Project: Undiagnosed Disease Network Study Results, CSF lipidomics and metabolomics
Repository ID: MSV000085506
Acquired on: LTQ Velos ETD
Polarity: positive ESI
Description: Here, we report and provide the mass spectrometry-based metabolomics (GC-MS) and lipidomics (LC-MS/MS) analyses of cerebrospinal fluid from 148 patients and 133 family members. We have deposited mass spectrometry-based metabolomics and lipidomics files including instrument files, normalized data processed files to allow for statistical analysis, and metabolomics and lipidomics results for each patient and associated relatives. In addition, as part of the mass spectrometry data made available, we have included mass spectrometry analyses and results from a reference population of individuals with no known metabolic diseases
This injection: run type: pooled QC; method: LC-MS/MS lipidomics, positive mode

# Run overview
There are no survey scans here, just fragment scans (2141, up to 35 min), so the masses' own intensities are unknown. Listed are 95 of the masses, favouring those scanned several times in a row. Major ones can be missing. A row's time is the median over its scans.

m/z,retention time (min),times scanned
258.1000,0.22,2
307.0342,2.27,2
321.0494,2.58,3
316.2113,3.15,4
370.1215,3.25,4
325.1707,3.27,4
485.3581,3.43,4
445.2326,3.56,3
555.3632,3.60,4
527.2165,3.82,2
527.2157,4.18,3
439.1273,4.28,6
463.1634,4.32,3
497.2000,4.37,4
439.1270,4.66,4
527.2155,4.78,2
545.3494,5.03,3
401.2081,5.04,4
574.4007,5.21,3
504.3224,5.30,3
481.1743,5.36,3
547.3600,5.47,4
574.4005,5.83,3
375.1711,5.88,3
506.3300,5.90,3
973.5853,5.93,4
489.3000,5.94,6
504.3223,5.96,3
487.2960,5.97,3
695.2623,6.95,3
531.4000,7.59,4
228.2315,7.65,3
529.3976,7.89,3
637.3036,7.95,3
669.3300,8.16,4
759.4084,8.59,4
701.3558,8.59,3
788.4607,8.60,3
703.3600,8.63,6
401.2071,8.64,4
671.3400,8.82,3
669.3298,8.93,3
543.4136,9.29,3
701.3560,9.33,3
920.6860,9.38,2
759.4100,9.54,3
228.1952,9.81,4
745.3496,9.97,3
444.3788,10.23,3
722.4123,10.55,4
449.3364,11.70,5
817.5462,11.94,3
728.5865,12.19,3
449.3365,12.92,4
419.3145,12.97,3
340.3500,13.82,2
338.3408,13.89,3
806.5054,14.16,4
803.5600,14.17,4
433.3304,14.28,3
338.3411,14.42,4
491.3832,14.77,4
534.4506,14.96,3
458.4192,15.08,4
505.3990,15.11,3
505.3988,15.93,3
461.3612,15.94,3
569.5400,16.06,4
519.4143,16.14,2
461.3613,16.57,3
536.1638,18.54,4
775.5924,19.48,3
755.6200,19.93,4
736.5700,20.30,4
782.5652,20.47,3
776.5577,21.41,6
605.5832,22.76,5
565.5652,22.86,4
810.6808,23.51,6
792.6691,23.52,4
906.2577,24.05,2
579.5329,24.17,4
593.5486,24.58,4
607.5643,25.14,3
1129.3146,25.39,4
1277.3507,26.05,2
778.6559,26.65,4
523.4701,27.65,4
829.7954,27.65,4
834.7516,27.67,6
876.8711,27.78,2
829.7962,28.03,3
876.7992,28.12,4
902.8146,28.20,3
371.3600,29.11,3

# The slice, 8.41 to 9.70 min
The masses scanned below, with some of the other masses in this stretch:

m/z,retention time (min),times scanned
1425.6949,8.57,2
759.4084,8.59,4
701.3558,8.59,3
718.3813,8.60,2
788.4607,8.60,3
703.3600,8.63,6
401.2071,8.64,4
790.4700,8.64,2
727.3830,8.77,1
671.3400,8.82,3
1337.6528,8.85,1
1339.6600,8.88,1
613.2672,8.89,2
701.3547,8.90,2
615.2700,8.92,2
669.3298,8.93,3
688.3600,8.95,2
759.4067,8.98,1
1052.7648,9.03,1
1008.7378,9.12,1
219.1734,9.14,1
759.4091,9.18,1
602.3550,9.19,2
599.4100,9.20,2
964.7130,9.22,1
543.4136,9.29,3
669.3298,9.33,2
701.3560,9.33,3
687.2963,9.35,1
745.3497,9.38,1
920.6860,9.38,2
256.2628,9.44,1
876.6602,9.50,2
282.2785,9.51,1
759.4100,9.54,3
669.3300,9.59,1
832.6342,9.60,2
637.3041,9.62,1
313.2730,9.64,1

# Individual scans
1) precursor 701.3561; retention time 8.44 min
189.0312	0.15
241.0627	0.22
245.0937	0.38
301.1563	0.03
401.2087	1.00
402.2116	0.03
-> Best ion formula, uncertain: C35H59O10P2+.
Assigned peaks: 189.0312 = C7H10O4P+ | 241.0627 = C11H14O4P+ | 245.0937 = C11H18O4P+ | 401.2087 = C20H34O6P+

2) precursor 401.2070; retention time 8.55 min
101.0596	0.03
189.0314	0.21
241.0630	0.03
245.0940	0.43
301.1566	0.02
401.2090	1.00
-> Low-mass fragments fit 101.0596 C5H9O2+. Candidate ion formulas, none certain: C20H34O6P+, score 0.24.

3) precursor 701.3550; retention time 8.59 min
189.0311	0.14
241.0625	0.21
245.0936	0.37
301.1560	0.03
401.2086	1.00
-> Best ion formula, uncertain: C35H59O10P2+.
Assigned peaks: 189.0311 = C7H10O4P+ | 241.0625 = C11H14O4P+ | 245.0936 = C11H18O4P+ | 401.2086 = C20H34O6P+

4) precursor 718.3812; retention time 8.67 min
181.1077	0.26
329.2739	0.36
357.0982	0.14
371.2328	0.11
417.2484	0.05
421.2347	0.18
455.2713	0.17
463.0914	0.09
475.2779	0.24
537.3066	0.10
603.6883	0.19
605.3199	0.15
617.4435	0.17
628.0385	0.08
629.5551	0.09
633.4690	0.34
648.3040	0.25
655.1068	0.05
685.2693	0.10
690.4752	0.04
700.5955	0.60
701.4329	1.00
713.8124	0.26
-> Best ion formula, uncertain: C35H62NO10P2+. Another ion of the same compound would help confirm this. Much of the strong signal is not assigned to this ion.

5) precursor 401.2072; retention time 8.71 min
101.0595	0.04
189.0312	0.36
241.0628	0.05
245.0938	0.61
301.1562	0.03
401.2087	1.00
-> Low-mass fragments fit 101.0595 C5H9O2+. Candidate ion formulas, none certain: C20H34O6P+, score 0.39.

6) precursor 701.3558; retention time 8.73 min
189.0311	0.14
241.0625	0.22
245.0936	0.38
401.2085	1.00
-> Best ion formula, uncertain: C35H59O10P2+.
Assigned peaks: 189.0311 = C7H10O4P+ | 241.0625 = C11H14O4P+ | 245.0936 = C11H18O4P+ | 401.2085 = C20H34O6P+

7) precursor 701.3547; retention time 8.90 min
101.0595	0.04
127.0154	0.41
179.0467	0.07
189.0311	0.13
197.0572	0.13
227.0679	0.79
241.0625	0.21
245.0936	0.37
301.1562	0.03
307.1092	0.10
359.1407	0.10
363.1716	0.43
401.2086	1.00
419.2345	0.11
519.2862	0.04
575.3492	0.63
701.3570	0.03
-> Best ion formula, uncertain: C35H59O10P2+.
Assigned peaks: 127.0154 = C2H8O4P+ | 179.0467 = C6H12O4P+ | 189.0311 = C7H10O4P+ | 197.0572 = C6H14O5P+ | 227.0679 = C7H16O6P+ | 241.0625 = C11H14O4P+ | 245.0936 = C11H18O4P+ | 307.1092 = C16H20O4P+ | 359.1407 = C20H24O4P+ | 363.1716 = C20H28O4P+ | 401.2086 = C20H34O6P+ | 419.2345 = C24H36O4P+ | 575.3492 = C33H52O6P+ | 701.3570 = precursor

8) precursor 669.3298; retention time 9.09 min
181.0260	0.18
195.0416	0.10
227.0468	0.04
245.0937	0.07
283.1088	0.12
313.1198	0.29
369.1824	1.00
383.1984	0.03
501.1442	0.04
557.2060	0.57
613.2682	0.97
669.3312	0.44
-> Mass differences fit C4H8 to 613.2682. Candidate ion formulas, none certain: C34H55O9P2+, score 0.20.

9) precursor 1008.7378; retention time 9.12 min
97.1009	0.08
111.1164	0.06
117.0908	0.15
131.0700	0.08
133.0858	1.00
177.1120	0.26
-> [M+NH4]+ of C50H102O18; a weak lead is CCCCCCCCCCCCCCCCOCCOCCOCCOCCOCCOCCOCCOCCOCCOCCOCCOCCOCCOCCOCCOCCOCCO or something close to it.
Assigned peaks: 97.1009 = C7H13+ | 111.1164 = C8H15+ | 117.0908 = C6H13O2+ | 131.0700 = C6H11O3+ | 133.0858 = C6H13O3+ | 177.1120 = C8H17O4+

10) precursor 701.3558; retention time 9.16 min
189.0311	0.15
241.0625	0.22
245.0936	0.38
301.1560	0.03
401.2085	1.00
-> Best ion formula, uncertain: C35H59O10P2+.
Assigned peaks: 189.0311 = C7H10O4P+ | 241.0625 = C11H14O4P+ | 245.0936 = C11H18O4P+ | 401.2085 = C20H34O6P+

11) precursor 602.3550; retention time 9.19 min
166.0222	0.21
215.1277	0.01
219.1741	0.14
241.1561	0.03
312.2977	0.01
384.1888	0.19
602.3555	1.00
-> Likely Cn1c(=O)n(Cc2cc(C(C)(C)C)c(O)c(C(C)(C)C)c2)c(=O)n(Cc2cc(C(C)(C)C)c(O)c(C(C)(C)C)c2)c1=O (C34H49N3O5, [M+Na]+). Class: Benzene and substituted derivatives.
Assigned peaks: 166.0222 = C4H5N3NaO3+ | 219.1741 = C15H23O+ from *Cc1cc(C(C)(C)C)c(O)c(C(C)(C)C)c1 | 241.1561 = C15H22NaO+ | 384.1888 = C19H27N3NaO4+ | 602.3555 = precursor
Possible structures for C34H49N3O5 [M+Na]+ (probability): 77% Cn1c(=O)n(Cc2cc(C(C)(C)C)c(O)c(C(C)(C)C)c2)c(=O)n(Cc2cc(C(C)(C)C)c(O)c(C(C)(C)C)c2)c1=O | 23% not listed

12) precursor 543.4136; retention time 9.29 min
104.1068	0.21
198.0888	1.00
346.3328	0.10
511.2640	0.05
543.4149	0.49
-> Low-mass fragments fit 104.1068 C5H14NO+. Commonly read as 104.1068 (choline), though other structures fit. Candidate ion formulas, none certain: C33H55N2O4+, score 0.18.

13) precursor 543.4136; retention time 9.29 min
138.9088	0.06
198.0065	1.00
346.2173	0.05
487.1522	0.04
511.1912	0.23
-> Candidate ion formulas, none certain: C33H55N2O4+, score 0.09.

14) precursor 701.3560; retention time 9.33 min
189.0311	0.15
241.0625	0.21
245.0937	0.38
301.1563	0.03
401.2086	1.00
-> Best ion formula, uncertain: C35H59O10P2+.
Assigned peaks: 189.0311 = C7H10O4P+ | 241.0625 = C11H14O4P+ | 245.0937 = C11H18O4P+ | 401.2086 = C20H34O6P+

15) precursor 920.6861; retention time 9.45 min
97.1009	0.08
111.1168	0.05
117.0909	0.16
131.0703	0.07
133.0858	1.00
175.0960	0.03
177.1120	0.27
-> C46H98NO16+; most likely C46H94O16 as [M+NH4]+. No structure assigned.
Assigned peaks: 97.1009 = C7H13+ | 111.1168 = C8H15+ | 117.0909 = C6H13O2+ | 131.0703 = C6H11O3+ | 133.0858 = C6H13O3+ | 177.1120 = C8H17O4+
Possible structures for C46H94O16 [M+NH4]+ (probability): 45% CCCCCCCCCCCCCCCCOCCOCCOCCOCCOCCOCCOCCOCCOCCOCCOCCOCCOCCOCCOCCO | 55% not listed

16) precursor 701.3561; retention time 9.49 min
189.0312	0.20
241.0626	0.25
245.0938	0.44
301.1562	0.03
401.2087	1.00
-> Best ion formula, uncertain: C35H59O10P2+.
Assigned peaks: 189.0312 = C7H10O4P+ | 241.0626 = C11H14O4P+ | 245.0938 = C11H18O4P+ | 401.2087 = C20H34O6P+

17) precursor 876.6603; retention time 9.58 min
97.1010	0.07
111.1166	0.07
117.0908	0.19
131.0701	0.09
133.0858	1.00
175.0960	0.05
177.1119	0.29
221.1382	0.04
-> C44H94NO15+; most likely C44H90O15 as [M+NH4]+. No structure assigned. Class: Organooxygen compounds.
Assigned peaks: 97.1010 = C7H13+ | 111.1166 = C8H15+ | 117.0908 = C6H13O2+ | 131.0701 = C6H11O3+ | 133.0858 = C6H13O3+ | 175.0960 = C8H15O4+ | 177.1119 = C8H17O4+
Possible structures for C44H90O15 [M+NH4]+ (probability): 48% CCCCCCCCCCCCCCCCOCCOCCOCCOCCOCCOCCOCCOCCOCCOCCOCCOCCOCCOCCO | 52% not listed

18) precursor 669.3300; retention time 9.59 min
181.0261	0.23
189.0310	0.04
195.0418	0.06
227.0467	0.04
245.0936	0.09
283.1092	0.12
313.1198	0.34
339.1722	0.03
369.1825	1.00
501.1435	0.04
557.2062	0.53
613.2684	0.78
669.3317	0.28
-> Mass differences fit C4H8 to 613.2684. Candidate ion formulas, none certain: C34H55O9P2+, score 0.18; C41H46N2NaO5+, score 0.14.

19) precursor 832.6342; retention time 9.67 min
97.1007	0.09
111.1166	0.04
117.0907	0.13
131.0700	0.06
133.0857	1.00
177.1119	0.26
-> [M+NH4]+ of C42H86O14; a weak lead is CCCCCCCCCCCCCCCCOCCOCCOCCOCCOCCOCCOCCOCCOCCOCCOCCOCCOCCO or something close to it. Class: Organooxygen compounds.
Assigned peaks: 97.1007 = C7H13+ | 111.1166 = C8H15+ | 117.0907 = C6H13O2+ | 131.0700 = C6H11O3+ | 133.0857 = C6H13O3+ | 177.1119 = C8H17O4+

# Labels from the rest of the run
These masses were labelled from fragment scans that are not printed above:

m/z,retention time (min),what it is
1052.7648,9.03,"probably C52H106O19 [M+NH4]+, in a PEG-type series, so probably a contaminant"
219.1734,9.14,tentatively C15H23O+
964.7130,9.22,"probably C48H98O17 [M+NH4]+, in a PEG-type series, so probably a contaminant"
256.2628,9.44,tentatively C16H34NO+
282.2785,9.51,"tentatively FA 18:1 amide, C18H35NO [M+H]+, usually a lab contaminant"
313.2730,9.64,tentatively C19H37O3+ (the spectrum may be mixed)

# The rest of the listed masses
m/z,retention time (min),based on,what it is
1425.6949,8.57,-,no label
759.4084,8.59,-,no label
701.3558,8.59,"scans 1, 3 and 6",tentatively C35H59O10P2+
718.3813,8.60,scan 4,tentatively C35H62NO10P2+ (the spectrum may be mixed)
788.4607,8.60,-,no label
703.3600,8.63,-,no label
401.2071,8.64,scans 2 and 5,no label
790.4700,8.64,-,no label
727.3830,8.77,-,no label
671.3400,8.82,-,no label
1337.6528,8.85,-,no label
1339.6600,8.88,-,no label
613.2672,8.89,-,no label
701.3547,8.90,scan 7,tentatively C35H59O10P2+
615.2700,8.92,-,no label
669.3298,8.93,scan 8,no label
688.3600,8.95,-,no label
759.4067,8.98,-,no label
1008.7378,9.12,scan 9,"tentatively CCCCCCCCCCCCCCCCOCCOCCOCCOCCOCCOCCOCCOCCOCCOCCOCCOCCOCCOCCOCCOCCOCCO or an isomer, C50H102O18 [M+NH4]+, usually a lab contaminant"
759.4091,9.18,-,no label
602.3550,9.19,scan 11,"likely Cn1c(=O)n(Cc2cc(C(C)(C)C)c(O)c(C(C)(C)C)c2)c(=O)n(Cc2cc(C(C)(C)C)c(O)c(C(C)(C)C)c2)c1=O, C34H49N3O5 [M+Na]+, usually a lab contaminant"
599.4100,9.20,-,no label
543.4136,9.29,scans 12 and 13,no label
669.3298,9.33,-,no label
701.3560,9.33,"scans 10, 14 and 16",tentatively C35H59O10P2+
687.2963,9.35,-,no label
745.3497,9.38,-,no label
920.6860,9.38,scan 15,"probably C46H94O16 [M+NH4]+, in a PEG-type series, so probably a contaminant"
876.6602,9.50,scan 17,"probably C44H90O15 [M+NH4]+, in a PEG-type series, so probably a contaminant"
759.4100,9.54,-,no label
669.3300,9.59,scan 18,no label
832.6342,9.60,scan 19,"tentatively CCCCCCCCCCCCCCCCOCCOCCOCCOCCOCCOCCOCCOCCOCCOCCOCCOCCOCCO or an isomer, C42H86O14 [M+NH4]+, usually a lab contaminant"
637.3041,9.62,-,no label